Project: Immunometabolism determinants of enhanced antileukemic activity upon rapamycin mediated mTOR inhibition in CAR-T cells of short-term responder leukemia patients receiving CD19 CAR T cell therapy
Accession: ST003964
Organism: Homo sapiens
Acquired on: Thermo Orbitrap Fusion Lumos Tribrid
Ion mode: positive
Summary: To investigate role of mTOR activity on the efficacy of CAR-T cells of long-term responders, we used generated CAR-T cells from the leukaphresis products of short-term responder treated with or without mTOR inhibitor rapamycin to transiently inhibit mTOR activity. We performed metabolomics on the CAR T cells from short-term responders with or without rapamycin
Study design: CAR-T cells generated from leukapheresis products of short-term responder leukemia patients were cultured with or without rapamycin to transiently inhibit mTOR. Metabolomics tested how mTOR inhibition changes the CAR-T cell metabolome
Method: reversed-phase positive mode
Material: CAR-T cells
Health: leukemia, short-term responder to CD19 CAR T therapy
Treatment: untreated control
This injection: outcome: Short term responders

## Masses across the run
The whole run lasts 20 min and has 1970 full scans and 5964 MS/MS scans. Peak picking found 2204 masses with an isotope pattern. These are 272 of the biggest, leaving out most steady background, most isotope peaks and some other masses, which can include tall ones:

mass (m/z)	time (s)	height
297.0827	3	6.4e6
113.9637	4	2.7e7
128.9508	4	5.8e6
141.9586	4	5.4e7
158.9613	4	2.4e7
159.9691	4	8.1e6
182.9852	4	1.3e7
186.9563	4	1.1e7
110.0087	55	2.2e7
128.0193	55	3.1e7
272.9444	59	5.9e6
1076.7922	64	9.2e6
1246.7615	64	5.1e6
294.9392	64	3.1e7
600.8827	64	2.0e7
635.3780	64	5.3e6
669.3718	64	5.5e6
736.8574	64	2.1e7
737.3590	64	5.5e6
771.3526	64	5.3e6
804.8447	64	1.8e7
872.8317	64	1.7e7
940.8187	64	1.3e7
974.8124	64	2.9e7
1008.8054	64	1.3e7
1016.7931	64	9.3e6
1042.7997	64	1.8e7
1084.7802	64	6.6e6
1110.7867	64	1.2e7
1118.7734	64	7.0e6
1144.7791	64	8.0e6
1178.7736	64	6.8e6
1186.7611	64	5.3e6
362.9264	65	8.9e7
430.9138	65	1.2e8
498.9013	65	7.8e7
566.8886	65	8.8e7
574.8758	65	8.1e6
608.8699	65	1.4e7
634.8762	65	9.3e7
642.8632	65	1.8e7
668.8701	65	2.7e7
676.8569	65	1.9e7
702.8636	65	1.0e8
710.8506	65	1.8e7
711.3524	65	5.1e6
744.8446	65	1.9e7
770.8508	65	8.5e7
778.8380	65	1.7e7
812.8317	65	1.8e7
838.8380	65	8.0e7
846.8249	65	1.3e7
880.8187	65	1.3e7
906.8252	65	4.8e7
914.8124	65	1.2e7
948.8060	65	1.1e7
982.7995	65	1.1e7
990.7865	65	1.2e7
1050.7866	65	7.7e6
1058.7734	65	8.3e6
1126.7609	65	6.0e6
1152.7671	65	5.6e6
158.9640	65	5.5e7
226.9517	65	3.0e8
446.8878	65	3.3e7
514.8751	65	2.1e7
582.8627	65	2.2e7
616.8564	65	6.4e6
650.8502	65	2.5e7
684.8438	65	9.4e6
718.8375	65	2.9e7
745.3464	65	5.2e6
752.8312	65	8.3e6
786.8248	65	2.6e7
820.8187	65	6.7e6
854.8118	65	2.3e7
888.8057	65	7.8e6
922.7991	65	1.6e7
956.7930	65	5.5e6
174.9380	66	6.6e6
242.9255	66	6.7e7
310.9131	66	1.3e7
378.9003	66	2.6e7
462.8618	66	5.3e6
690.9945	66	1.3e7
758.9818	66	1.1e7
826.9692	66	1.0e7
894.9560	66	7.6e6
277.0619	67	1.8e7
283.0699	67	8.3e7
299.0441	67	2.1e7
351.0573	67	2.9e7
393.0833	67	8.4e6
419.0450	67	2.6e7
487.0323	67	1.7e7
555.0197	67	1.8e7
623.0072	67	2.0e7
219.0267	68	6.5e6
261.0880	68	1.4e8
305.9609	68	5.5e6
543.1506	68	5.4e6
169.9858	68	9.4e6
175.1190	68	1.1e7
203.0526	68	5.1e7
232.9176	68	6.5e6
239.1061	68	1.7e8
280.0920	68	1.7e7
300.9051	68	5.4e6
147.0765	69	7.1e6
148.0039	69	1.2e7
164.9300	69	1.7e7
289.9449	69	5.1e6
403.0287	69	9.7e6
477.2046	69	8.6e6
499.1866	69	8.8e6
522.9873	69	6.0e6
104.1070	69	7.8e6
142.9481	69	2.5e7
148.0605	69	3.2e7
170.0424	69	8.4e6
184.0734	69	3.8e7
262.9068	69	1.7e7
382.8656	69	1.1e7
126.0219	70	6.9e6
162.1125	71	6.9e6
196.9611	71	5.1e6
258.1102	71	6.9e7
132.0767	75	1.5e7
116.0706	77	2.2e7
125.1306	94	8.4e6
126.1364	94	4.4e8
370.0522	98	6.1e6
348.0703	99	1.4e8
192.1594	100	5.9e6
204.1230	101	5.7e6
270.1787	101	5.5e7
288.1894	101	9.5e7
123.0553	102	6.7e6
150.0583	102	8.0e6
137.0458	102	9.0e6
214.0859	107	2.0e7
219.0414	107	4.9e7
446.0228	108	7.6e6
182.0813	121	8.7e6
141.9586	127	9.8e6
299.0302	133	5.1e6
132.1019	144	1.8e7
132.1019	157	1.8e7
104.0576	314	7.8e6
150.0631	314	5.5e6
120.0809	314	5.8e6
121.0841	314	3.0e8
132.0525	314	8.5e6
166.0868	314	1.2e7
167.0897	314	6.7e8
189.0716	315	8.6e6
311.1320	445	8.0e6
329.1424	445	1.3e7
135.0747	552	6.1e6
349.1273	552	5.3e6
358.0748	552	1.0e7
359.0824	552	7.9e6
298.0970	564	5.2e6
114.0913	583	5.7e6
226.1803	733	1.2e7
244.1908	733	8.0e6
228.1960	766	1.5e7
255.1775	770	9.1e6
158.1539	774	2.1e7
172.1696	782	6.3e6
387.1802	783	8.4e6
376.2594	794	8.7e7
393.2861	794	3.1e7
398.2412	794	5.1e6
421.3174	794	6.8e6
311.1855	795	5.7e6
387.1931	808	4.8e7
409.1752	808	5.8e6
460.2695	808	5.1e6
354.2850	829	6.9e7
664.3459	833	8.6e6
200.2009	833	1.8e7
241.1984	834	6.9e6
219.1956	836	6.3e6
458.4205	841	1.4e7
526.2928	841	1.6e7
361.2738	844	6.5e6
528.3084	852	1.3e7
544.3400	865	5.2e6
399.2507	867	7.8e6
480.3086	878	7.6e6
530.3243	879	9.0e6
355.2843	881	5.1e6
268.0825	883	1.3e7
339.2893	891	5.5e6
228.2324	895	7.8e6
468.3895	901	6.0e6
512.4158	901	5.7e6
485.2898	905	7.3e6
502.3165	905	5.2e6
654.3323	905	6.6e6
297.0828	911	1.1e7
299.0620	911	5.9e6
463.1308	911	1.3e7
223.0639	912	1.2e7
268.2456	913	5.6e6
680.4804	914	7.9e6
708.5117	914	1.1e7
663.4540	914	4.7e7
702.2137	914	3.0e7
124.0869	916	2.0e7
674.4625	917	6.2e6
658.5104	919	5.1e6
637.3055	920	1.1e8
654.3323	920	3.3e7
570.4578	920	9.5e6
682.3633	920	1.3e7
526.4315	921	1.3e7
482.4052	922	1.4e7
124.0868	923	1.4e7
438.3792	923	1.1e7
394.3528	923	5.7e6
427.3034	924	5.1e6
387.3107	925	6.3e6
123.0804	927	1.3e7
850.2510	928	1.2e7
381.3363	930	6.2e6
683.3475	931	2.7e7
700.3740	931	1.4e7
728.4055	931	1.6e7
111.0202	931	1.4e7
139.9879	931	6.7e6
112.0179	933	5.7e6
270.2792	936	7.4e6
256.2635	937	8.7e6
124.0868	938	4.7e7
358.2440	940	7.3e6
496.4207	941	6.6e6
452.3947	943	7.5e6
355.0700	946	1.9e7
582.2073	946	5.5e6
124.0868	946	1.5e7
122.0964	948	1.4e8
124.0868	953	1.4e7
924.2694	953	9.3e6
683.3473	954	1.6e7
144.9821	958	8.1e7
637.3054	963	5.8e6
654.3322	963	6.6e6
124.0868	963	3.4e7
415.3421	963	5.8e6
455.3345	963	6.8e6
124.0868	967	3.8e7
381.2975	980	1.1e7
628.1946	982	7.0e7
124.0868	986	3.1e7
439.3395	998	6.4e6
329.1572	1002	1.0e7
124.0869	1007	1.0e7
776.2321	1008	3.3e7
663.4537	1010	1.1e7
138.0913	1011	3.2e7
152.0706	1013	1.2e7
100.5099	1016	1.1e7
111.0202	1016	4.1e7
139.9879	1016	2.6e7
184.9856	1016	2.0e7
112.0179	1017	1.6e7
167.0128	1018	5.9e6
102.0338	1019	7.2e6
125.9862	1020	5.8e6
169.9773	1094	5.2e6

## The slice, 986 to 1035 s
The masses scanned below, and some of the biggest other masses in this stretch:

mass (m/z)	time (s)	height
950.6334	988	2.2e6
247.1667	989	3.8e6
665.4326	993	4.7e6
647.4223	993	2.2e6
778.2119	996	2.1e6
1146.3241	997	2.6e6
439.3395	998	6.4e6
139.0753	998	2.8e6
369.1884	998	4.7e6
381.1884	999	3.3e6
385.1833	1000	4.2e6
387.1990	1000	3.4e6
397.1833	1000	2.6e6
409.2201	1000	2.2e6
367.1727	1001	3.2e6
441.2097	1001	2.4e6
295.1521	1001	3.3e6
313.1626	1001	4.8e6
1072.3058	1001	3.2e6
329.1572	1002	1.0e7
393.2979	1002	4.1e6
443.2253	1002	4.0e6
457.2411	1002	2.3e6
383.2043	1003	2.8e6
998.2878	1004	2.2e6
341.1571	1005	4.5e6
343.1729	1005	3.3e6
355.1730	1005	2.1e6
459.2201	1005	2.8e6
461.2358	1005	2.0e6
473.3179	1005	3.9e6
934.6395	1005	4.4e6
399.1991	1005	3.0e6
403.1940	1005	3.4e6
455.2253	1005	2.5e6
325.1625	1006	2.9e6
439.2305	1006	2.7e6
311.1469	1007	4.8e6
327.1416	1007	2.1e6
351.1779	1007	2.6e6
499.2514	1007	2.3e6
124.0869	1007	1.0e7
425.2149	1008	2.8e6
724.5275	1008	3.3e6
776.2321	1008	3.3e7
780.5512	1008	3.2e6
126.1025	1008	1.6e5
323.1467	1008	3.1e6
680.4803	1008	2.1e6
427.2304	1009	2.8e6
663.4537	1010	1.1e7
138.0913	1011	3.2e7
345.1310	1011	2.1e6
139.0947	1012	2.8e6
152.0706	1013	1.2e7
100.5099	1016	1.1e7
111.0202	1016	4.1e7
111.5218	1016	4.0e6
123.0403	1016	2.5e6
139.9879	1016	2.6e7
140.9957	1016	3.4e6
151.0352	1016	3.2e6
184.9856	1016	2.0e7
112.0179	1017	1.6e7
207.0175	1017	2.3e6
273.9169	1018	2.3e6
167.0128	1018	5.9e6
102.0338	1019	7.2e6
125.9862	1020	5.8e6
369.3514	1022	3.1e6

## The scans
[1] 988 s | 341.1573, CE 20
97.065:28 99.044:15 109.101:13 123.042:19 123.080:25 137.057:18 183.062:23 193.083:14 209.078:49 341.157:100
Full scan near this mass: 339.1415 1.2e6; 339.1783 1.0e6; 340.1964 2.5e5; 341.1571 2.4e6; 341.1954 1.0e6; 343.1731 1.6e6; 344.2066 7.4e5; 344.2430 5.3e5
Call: Likely formula C15H26O7 ([M+Na]+, ion C15H26NaO7+). Confidence 0.73.
Fragment ions: 341.157: C15H26NaO7+ (precursor); 209.078: C9H14NaO4+; 193.083: C9H14NaO3+; 183.062: C7H12NaO4+; 137.057: C6H10NaO2+; 123.080: C8H11O+; 123.042: C5H8NaO2+; 109.101: C8H13+; 99.044: C5H7O2+; 97.065: C6H9O+

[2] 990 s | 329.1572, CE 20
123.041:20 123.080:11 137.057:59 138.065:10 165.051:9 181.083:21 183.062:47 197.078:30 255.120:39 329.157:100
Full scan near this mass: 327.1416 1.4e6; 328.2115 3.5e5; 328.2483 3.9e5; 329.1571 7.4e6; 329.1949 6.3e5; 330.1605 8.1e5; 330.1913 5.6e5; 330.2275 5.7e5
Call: Best ion formula, uncertain: C14H26NaO7+. This ion alone may not settle the call. Confidence 0.85.
Fragment ions: 329.157: C14H26NaO7+ (precursor); 255.120: C11H20NaO5+ (loss of C3H6O2); 197.078: C8H14NaO4+; 183.062: C7H12NaO4+; 181.083: C8H14NaO3+; 165.051: C7H10NaO3+; 137.057: C6H10NaO2+; 123.080: C8H11O+; 123.041: C5H8NaO2+

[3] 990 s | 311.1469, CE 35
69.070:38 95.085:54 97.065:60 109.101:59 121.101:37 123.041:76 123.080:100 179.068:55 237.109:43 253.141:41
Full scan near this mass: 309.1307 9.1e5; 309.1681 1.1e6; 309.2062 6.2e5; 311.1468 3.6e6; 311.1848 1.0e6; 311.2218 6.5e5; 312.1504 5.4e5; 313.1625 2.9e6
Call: Best ion formula, uncertain: C14H24NaO6+. A better scan would help confirm this. Confidence 0.75.
Fragment ions: 253.141: C12H22NaO4+ (loss of C2H2O2); 237.109: C11H18NaO4+ (loss of C3H6O2); 179.068: C8H12NaO3+; 123.080: C8H11O+; 123.041: C5H8NaO2+; 121.101: C9H13+; 109.101: C8H13+; 97.065: C6H9O+; 95.085: C7H11+; 69.070: C5H9+

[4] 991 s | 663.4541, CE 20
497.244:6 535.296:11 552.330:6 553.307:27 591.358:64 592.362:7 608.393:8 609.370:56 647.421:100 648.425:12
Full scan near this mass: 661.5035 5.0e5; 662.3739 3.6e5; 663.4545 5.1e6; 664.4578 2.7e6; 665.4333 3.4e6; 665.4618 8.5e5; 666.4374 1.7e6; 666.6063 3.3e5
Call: [M+H]+ of C42H63O4P, probably Tris(2,4-di-tert-butylphenyl)phosphate, CC(C)(C)c1ccc(OP(=O)(Oc2ccc(C(C)(C)C)cc2C(C)(C)C)Oc2ccc(C(C)(C)C)cc2C(C)(C)C)c(C(C)(C)C)c1. A better scan would help confirm this. Confidence 0.82.
Fragment ions: 647.421: C41H60O4P+ (loss of CH4); 591.358: C37H52O4P+ (loss of C5H12); 535.296: C33H44O4P+
Structure candidates for C42H63O4P [M+H]+, most likely first: Tris(2,4-di-tert-butylphenyl)phosphate, CC(C)(C)c1ccc(OP(=O)(Oc2ccc(C(C)(C)C)cc2C(C)(C)C)Oc2ccc(C(C)(C)C)cc2C(C)(C)C)c(C(C)(C)C)c1 (0.82); something else (0.18)

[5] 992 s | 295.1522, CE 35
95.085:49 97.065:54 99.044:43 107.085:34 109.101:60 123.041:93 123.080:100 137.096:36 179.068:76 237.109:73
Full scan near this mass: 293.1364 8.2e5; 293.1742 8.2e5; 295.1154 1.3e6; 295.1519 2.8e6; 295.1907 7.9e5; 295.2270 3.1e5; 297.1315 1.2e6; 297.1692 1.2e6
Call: Likely formula C14H24O5 ([M+Na]+, ion C14H24NaO5+). A better scan would help confirm this. Confidence 0.71.
Fragment ions: 237.109: C11H18NaO4+ (loss of C3H6O); 179.068: C8H12NaO3+; 137.096: C9H13O+; 123.080: C8H11O+; 123.041: C5H8NaO2+; 109.101: C8H13+; 107.085: C8H11+; 99.044: C5H7O2+; 97.065: C6H9O+; 95.085: C7H11+

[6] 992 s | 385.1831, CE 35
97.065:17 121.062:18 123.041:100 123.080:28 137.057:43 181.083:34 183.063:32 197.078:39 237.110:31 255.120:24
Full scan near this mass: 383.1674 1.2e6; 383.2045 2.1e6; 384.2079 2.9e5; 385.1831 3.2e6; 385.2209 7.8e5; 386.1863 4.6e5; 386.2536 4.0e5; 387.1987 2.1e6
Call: Best ion formula, uncertain: C17H30NaO8+. Confidence 0.62.
Fragment ions: 255.120: C11H20NaO5+; 237.110: C11H18NaO4+; 197.078: C8H14NaO4+; 183.063: C7H12NaO4+; 181.083: C8H14NaO3+; 137.057: C6H10NaO2+; 123.080: C8H11O+; 123.041: C5H8NaO2+; 121.062: C6H10NaO+; 97.065: C6H9O+

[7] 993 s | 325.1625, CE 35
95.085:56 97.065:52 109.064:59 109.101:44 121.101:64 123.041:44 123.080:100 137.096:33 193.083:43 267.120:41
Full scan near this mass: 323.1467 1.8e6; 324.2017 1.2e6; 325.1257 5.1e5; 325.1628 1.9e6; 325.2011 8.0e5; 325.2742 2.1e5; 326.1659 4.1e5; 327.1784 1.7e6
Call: Best ion formula, uncertain: C15H26NaO6+. This spectrum alone may not be enough to confirm it. Confidence 0.57.
Fragment ions: 267.120: C12H20NaO5+ (loss of C3H6O); 193.083: C9H14NaO3+; 137.096: C9H13O+; 123.080: C8H11O+; 123.041: C5H8NaO2+; 121.101: C9H13+; 109.101: C8H13+; 109.064: C7H9O+; 97.065: C6H9O+; 95.085: C7H11+

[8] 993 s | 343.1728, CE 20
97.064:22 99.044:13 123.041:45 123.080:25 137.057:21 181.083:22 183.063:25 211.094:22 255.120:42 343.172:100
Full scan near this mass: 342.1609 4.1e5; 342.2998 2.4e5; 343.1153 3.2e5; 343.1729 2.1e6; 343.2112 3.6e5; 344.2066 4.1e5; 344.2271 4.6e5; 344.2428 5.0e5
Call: Best ion formula, uncertain: C15H28NaO7+. Confidence 0.59.
Fragment ions: 343.172: C15H28NaO7+ (precursor); 255.120: C11H20NaO5+ (loss of C4H8O2); 211.094: C9H16NaO4+; 183.063: C7H12NaO4+; 181.083: C8H14NaO3+; 137.057: C6H10NaO2+; 123.080: C8H11O+; 123.041: C5H8NaO2+; 99.044: C5H7O2+; 97.064: C6H9O+

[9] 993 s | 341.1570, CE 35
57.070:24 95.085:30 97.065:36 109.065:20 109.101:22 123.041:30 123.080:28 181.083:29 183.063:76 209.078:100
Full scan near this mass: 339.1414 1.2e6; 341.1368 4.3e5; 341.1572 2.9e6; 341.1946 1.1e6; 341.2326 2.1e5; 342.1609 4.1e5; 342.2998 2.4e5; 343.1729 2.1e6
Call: Likely formula C15H26O7 ([M+Na]+, ion C15H26NaO7+). Confidence 0.76.
Fragment ions: 209.078: C9H14NaO4+; 183.063: C7H12NaO4+; 181.083: C8H14NaO3+; 123.080: C8H11O+; 123.041: C5H8NaO2+; 109.101: C8H13+; 109.065: C7H9O+; 97.065: C6H9O+; 95.085: C7H11+; 57.070: C4H9+

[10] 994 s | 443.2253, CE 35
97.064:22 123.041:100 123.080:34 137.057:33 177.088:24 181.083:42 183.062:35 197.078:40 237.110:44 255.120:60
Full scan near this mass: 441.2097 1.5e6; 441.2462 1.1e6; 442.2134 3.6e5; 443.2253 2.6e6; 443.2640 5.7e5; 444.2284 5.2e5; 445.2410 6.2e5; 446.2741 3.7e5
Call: Best ion formula, uncertain: C20H36NaO9+. A better scan would help confirm this. Confidence 0.72.
Fragment ions: 255.120: C11H20NaO5+; 237.110: C11H18NaO4+; 197.078: C8H14NaO4+; 183.062: C7H12NaO4+; 181.083: C8H14NaO3+; 177.088: C9H14NaO2+; 137.057: C6H10NaO2+; 123.080: C8H11O+; 123.041: C5H8NaO2+; 97.064: C6H9O+

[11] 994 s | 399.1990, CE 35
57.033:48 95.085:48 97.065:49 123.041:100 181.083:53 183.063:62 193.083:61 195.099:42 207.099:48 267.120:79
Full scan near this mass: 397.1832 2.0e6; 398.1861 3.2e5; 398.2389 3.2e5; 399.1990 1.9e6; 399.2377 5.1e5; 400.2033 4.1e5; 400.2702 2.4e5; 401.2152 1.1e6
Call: Likely formula C18H32O8 ([M+Na]+, ion C18H32NaO8+). Confidence 0.86.
Fragment ions: 267.120: C12H20NaO5+; 207.099: C10H16NaO3+; 195.099: C9H16NaO3+; 193.083: C9H14NaO3+; 183.063: C7H12NaO4+; 181.083: C8H14NaO3+; 123.041: C5H8NaO2+; 97.065: C6H9O+; 95.085: C7H11+; 57.033: C3H5O+

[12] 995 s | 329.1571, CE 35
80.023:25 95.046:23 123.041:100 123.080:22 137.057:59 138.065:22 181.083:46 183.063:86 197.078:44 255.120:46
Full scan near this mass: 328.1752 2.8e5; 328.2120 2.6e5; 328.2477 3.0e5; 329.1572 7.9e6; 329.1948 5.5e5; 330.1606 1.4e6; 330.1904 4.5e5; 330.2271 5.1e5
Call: Likely formula C14H26O7 ([M+Na]+, ion C14H26NaO7+). Confidence 0.80.
Fragment ions: 255.120: C11H20NaO5+ (loss of C3H6O2); 197.078: C8H14NaO4+; 183.063: C7H12NaO4+; 181.083: C8H14NaO3+; 137.057: C6H10NaO2+; 123.080: C8H11O+; 123.041: C5H8NaO2+; 95.046: C4H8NaO+

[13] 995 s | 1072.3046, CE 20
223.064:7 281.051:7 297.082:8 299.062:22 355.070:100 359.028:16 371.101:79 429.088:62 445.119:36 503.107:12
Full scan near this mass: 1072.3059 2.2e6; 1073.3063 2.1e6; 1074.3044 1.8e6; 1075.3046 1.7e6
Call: Likely siloxane background ion. Confidence 0.95.

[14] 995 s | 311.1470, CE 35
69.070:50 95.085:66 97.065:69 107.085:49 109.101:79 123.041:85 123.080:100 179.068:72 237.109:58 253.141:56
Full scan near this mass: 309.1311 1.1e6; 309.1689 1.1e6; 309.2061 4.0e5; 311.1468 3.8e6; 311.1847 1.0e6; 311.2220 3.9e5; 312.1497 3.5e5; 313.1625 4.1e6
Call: Likely formula C14H24O6 ([M+Na]+, ion C14H24NaO6+). A better scan would help confirm this. Confidence 0.81.
Fragment ions: 253.141: C12H22NaO4+ (loss of C2H2O2); 237.109: C11H18NaO4+ (loss of C3H6O2); 179.068: C8H12NaO3+; 123.080: C8H11O+; 123.041: C5H8NaO2+; 109.101: C8H13+; 107.085: C8H11+; 97.065: C6H9O+; 95.085: C7H11+; 69.070: C5H9+

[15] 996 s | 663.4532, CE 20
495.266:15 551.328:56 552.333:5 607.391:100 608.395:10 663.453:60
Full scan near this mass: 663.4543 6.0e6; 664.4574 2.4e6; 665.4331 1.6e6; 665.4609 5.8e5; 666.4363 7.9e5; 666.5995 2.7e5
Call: [M+H]+ of C42H63O4P, probably Tris(2,4-di-tert-butylphenyl)phosphate, CC(C)(C)c1ccc(OP(=O)(Oc2ccc(C(C)(C)C)cc2C(C)(C)C)Oc2ccc(C(C)(C)C)cc2C(C)(C)C)c(C(C)(C)C)c1. Confidence 0.78. Likely class: Organic phosphoric acids and derivatives.
Fragment ions: 663.453: C42H64O4P+ (precursor); 607.391: C38H56O4P+ (loss of C4H8); 551.328: C34H48O4P+; 495.266: C30H40O4P+
Structure candidates for C42H63O4P [M+H]+, most likely first: Tris(2,4-di-tert-butylphenyl)phosphate, CC(C)(C)c1ccc(OP(=O)(Oc2ccc(C(C)(C)C)cc2C(C)(C)C)Oc2ccc(C(C)(C)C)cc2C(C)(C)C)c(C(C)(C)C)c1 (0.78); something else (0.22)

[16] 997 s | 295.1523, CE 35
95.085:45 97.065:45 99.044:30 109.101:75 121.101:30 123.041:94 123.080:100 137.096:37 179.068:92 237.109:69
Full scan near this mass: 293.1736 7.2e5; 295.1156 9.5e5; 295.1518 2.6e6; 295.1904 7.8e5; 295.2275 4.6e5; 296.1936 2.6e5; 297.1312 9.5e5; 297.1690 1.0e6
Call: Best ion formula, uncertain: C14H24NaO5+. This ion alone may not settle the call. Confidence 0.71.
Fragment ions: 237.109: C11H18NaO4+ (loss of C3H6O); 179.068: C8H12NaO3+; 137.096: C9H13O+; 123.080: C8H11O+; 123.041: C5H8NaO2+; 121.101: C9H13+; 109.101: C8H13+; 99.044: C5H7O2+; 97.065: C6H9O+; 95.085: C7H11+

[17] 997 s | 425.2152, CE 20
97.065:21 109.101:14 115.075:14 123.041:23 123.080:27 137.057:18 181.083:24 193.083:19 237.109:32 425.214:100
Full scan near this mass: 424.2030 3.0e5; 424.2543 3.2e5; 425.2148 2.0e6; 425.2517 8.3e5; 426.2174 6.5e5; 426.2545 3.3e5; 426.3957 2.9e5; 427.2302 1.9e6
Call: Likely formula C20H34O8 ([M+Na]+, ion C20H34NaO8+). Confidence 0.84.
Fragment ions: 425.214: C20H34NaO8+ (precursor); 237.109: C11H18NaO4+; 193.083: C9H14NaO3+; 181.083: C8H14NaO3+; 137.057: C6H10NaO2+; 123.080: C8H11O+; 123.041: C5H8NaO2+; 115.075: C6H11O2+; 109.101: C8H13+; 97.065: C6H9O+

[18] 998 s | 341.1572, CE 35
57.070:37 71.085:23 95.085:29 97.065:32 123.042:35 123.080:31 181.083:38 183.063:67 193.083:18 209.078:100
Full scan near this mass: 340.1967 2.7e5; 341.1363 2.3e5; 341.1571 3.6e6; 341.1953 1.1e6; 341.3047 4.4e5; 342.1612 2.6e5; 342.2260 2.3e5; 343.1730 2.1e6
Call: Likely formula C15H26O7 ([M+Na]+, ion C15H26NaO7+). A better scan would help confirm this. Confidence 0.72.
Fragment ions: 209.078: C9H14NaO4+; 193.083: C9H14NaO3+; 183.063: C7H12NaO4+; 181.083: C8H14NaO3+; 123.080: C8H11O+; 123.042: C5H8NaO2+; 97.065: C6H9O+; 95.085: C7H11+; 71.085: C5H11+; 57.070: C4H9+

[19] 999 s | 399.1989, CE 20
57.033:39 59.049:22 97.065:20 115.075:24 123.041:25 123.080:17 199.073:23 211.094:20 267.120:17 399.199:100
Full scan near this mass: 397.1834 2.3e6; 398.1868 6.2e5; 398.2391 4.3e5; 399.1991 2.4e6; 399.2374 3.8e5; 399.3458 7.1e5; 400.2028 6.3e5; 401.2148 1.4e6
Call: Best ion formula, uncertain: C18H32NaO8+. This ion alone may not settle the call. Confidence 0.79.
Fragment ions: 399.199: C18H32NaO8+ (precursor); 267.120: C12H20NaO5+; 211.094: C9H16NaO4+; 123.080: C8H11O+; 123.041: C5H8NaO2+; 115.075: C6H11O2+; 97.065: C6H9O+; 59.049: C3H7O+; 57.033: C3H5O+

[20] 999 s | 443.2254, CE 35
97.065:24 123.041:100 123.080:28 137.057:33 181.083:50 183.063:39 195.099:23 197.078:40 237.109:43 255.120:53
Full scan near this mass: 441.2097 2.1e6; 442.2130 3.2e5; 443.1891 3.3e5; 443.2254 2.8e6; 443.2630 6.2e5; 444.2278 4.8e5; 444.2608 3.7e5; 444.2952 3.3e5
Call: Best ion formula, uncertain: C20H36NaO9+. A better scan would help confirm this. Confidence 0.72.
Fragment ions: 255.120: C11H20NaO5+; 237.109: C11H18NaO4+; 197.078: C8H14NaO4+; 195.099: C9H16NaO3+; 183.063: C7H12NaO4+; 181.083: C8H14NaO3+; 137.057: C6H10NaO2+; 123.080: C8H11O+; 123.041: C5H8NaO2+; 97.065: C6H9O+

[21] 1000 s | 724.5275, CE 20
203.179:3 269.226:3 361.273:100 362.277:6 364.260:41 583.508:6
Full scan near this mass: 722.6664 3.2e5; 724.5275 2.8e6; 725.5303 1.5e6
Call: A weak lead: PE O-36:5, C41H74NO7P, [M+H]+. Confidence 0.58.
Fragment ions: 583.508: C39H67O3+; 364.260: C18H39NO4P+; 361.273: C23H37O3+

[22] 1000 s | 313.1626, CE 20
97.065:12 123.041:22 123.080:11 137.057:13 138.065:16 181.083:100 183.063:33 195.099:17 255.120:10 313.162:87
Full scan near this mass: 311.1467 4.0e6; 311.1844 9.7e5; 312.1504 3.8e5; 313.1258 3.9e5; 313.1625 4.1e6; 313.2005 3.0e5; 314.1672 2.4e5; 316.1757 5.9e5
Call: Likely formula C14H26O6 ([M+Na]+, ion C14H26NaO6+). Confidence 0.78.
Fragment ions: 313.162: C14H26NaO6+ (precursor); 255.120: C11H20NaO5+ (loss of C3H6O); 195.099: C9H16NaO3+; 183.063: C7H12NaO4+; 181.083: C8H14NaO3+; 137.057: C6H10NaO2+; 123.080: C8H11O+; 123.041: C5H8NaO2+; 97.065: C6H9O+

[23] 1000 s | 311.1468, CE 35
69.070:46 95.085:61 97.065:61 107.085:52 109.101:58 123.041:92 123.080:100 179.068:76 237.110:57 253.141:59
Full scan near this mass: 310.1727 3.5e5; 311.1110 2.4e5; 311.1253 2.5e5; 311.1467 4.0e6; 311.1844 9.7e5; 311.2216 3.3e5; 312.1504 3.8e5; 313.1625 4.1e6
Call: Likely formula C14H24O6 ([M+Na]+, ion C14H24NaO6+). A better scan would help confirm this. Confidence 0.81.
Fragment ions: 253.141: C12H22NaO4+ (loss of C2H2O2); 237.110: C11H18NaO4+ (loss of C3H6O2); 179.068: C8H12NaO3+; 123.080: C8H11O+; 123.041: C5H8NaO2+; 109.101: C8H13+; 107.085: C8H11+; 97.065: C6H9O+; 95.085: C7H11+; 69.070: C5H9+

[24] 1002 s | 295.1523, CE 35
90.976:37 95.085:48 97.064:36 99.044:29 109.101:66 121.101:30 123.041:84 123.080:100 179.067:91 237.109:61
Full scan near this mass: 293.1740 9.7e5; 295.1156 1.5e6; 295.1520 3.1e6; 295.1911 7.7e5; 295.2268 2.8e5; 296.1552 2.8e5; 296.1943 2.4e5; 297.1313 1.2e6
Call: Best ion formula, uncertain: C14H24NaO5+. This ion alone may not settle the call. Confidence 0.71.
Fragment ions: 237.109: C11H18NaO4+ (loss of C3H6O); 179.067: C8H12NaO3+; 123.080: C8H11O+; 123.041: C5H8NaO2+; 121.101: C9H13+; 109.101: C8H13+; 99.044: C5H7O2+; 97.064: C6H9O+; 95.085: C7H11+

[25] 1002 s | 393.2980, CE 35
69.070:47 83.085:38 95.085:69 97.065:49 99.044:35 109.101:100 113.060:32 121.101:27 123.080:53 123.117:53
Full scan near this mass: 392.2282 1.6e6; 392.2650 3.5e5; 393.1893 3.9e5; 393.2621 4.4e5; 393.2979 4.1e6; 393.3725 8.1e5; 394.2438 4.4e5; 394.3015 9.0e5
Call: Small ions: 123.117 C9H15+, 123.080 C8H11O+, 121.101 C9H13+, 113.060 C6H9O2+, 109.101 C8H13+, 99.044 C5H7O2+, 97.065 C6H9O+, 95.085 C7H11+, 83.085 C6H11+, 69.070 C5H9+. Formula candidates: C22H42NaO4+ 0.37. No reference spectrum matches.

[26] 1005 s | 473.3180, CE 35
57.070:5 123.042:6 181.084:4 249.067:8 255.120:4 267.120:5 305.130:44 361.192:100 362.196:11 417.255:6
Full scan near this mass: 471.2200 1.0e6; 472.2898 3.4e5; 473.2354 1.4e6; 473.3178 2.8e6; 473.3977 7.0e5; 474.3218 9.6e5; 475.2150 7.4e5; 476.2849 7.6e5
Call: Likely formula C29H45O3P ([M+H]+, ion C29H46O3P+). Confidence 0.90. Likely class: Benzene and substituted derivatives.
Fragment ions: 417.255: C25H38O3P+ (loss of C4H8); 361.192: C21H30O3P+; 305.130: C17H22O3P+; 249.067: C13H14O3P+; 57.070: C4H9+
Structure candidates for C29H45O3P [M+H]+, most likely first: CC(C)(C)c1ccc(OP(C)(=O)Oc2ccc(C(C)(C)C)cc2C(C)(C)C)c(C(C)(C)C)c1 (0.25); bis(2,4-ditert-butylphenyl) methyl phosphite, COP(Oc1ccc(C(C)(C)C)cc1C(C)(C)C)Oc1ccc(C(C)(C)C)cc1C(C)(C)C (0.14); Cc1cc(C(C)(C)C)c(OP(O)Oc2ccc(C(C)(C)C)cc2C(C)(C)C)c(C(C)(C)C)c1 (0.11); something else (0.50)

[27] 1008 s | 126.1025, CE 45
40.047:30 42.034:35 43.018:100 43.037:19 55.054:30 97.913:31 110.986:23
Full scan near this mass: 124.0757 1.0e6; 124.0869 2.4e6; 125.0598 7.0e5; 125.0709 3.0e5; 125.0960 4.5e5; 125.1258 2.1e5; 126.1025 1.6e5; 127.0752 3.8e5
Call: Small ions: 55.054 C4H7+, 42.034 C2H4N+. No confident formula. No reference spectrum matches.

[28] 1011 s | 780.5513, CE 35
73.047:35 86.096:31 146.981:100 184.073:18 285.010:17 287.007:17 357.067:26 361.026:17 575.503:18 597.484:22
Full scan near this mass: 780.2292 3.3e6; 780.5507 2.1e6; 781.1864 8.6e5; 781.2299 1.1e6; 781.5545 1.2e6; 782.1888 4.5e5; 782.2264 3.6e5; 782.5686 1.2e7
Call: Likely formula C42H80NO8P ([M+Na]+, ion C42H80NNaO8P+). Confidence 0.76. The spectrum may be mixed.
Fragment ions: 575.503: C37H67O4+; 146.981: C2H5NaO4P+; 86.096: C5H12N+

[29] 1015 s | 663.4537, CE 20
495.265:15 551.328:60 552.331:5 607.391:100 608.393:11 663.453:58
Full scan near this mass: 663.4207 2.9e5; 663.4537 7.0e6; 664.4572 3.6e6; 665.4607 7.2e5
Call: [M+H]+ of C42H63O4P, probably Tris(2,4-di-tert-butylphenyl)phosphate, CC(C)(C)c1ccc(OP(=O)(Oc2ccc(C(C)(C)C)cc2C(C)(C)C)Oc2ccc(C(C)(C)C)cc2C(C)(C)C)c(C(C)(C)C)c1. Confidence 0.78.
Fragment ions: 663.453: C42H64O4P+ (precursor); 607.391: C38H56O4P+ (loss of C4H8); 551.328: C34H48O4P+; 495.265: C30H40O4P+
Structure candidates for C42H63O4P [M+H]+, most likely first: Tris(2,4-di-tert-butylphenyl)phosphate, CC(C)(C)c1ccc(OP(=O)(Oc2ccc(C(C)(C)C)cc2C(C)(C)C)Oc2ccc(C(C)(C)C)cc2C(C)(C)C)c(C(C)(C)C)c1 (0.78); something else (0.22)

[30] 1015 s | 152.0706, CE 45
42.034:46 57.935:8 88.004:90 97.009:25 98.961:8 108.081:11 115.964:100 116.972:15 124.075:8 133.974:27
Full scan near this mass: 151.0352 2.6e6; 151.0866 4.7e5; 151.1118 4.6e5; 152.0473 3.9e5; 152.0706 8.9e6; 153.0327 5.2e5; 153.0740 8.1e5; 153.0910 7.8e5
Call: Best ion formula, uncertain: C8H10NO2+. Much of the strong signal is not assigned to this ion.

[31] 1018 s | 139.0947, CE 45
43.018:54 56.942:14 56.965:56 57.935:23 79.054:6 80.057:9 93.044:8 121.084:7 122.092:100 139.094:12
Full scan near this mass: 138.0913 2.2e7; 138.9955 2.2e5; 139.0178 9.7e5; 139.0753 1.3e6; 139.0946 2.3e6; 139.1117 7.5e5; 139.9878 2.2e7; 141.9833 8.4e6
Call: Ion formula C8H12NO+; adduct and structure open. What was isolated is the M+1 isotope of that ion. The spectrum may be mixed.

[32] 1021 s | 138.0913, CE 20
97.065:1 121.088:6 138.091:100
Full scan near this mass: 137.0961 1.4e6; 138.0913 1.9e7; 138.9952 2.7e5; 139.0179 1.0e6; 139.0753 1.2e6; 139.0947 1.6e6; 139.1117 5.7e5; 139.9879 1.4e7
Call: Likely formula C8H11NO ([M+H]+, ion C8H12NO+). A better scan would help confirm this. Confidence 0.79.
Fragment ions: 138.091: C8H12NO+ (precursor); 121.088: C8H11N+•; 97.065: C6H9O+ (loss of C2H3N)

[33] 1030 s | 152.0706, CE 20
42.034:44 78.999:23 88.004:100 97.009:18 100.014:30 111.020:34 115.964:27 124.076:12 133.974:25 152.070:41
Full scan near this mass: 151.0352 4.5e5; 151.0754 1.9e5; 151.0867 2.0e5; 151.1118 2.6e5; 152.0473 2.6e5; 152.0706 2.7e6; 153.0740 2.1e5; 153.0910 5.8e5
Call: Best ion formula, uncertain: C8H10NO2+. A better scan would help confirm this. Much of the strong signal is not assigned to this ion.

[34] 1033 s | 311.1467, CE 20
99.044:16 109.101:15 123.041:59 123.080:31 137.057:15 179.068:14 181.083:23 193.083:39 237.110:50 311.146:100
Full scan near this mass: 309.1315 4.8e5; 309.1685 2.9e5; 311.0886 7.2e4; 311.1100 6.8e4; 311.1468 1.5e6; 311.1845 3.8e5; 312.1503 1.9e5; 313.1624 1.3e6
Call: Likely formula C14H24O6 ([M+Na]+, ion C14H24NaO6+). Confidence 0.82.
Fragment ions: 311.146: C14H24NaO6+ (precursor); 237.110: C11H18NaO4+ (loss of C3H6O2); 193.083: C9H14NaO3+; 181.083: C8H14NaO3+; 179.068: C8H12NaO3+; 137.057: C6H10NaO2+; 123.080: C8H11O+; 123.041: C5H8NaO2+; 109.101: C8H13+; 99.044: C5H7O2+

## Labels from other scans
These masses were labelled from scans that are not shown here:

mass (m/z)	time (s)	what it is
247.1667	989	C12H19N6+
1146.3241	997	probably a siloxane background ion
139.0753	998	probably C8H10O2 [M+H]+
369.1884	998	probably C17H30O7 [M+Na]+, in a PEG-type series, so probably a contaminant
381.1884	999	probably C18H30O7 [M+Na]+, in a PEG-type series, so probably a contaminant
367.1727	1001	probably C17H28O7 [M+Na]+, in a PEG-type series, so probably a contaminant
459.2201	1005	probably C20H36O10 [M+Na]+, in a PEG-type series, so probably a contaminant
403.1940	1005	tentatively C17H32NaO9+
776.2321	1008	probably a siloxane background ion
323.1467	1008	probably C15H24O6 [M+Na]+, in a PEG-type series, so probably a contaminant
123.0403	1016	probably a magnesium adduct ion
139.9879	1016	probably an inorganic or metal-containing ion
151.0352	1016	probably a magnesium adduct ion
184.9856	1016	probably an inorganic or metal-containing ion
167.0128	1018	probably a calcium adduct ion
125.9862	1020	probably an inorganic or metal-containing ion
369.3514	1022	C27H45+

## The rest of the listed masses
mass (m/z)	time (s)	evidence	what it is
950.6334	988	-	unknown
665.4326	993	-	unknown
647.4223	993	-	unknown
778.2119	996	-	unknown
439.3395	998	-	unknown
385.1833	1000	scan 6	tentatively C17H30NaO8+
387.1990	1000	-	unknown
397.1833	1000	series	probably an ethoxylated polymer, one of a series with steps of C2H4O
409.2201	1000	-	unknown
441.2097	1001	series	probably an ethoxylated polymer, one of a series with steps of C2H4O
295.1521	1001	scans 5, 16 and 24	probably C14H24O5 [M+Na]+
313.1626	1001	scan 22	probably C14H26O6 [M+Na]+
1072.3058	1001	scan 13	probably a siloxane background ion
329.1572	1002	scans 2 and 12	probably C14H26O7 [M+Na]+
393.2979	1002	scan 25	unknown
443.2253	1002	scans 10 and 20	tentatively C20H36NaO9+, in a PEG-type series, so probably a contaminant
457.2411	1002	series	probably an ethoxylated polymer, one of a series with steps of C2H4O
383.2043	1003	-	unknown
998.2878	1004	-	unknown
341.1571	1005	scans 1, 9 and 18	probably C15H26O7 [M+Na]+
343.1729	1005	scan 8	tentatively C15H28NaO7+
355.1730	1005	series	probably an ethoxylated polymer, one of a series with steps of C2H4O
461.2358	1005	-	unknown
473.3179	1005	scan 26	probably C29H45O3P [M+H]+
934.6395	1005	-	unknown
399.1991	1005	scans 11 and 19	probably C18H32O8 [M+Na]+, in a PEG-type series, so probably a contaminant
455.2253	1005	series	probably an ethoxylated polymer, one of a series with steps of C2H4O
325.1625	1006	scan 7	tentatively C15H26NaO6+, in a PEG-type series, so probably a contaminant
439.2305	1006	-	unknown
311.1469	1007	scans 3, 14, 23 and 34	probably C14H24O6 [M+Na]+, in a PEG-type series, so probably a contaminant
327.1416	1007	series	probably an ethoxylated polymer, one of a series with steps of C2H4O
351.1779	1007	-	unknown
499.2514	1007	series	probably an ethoxylated polymer, one of a series with steps of C2H4O
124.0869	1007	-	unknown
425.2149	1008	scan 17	probably C20H34O8 [M+Na]+, in a PEG-type series, so probably a contaminant
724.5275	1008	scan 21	tentatively PE O-36:5, C41H74NO7P [M+H]+
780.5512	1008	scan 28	probably C42H80NO8P [M+Na]+ (the spectrum may be mixed)
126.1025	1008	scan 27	unknown
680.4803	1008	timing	probably [M+NH4]+ of the molecule that gives 663.4537 (likely Tris(2,4-di-tert-butylphenyl)phosphate), usually a lab contaminant
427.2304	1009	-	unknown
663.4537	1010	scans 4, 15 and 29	likely Tris(2,4-di-tert-butylphenyl)phosphate, C42H63O4P [M+H]+, usually a lab contaminant
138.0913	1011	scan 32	probably C8H11NO [M+H]+
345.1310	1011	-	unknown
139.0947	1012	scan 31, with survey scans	probably an isotope peak of 137.0961
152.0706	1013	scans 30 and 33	tentatively C8H10NO2+ (the spectrum may be mixed)
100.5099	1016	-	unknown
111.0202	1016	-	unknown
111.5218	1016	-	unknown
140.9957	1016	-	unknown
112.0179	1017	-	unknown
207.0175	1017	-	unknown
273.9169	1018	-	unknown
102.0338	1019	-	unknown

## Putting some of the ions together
- At 1010 s, 2 masses probably come from one molecule, likely Tris(2,4-di-tert-butylphenyl)phosphate (C42H63O4P), usually a lab contaminant: 663.4537 [M+H]+ and 680.4803 [M+NH4]+.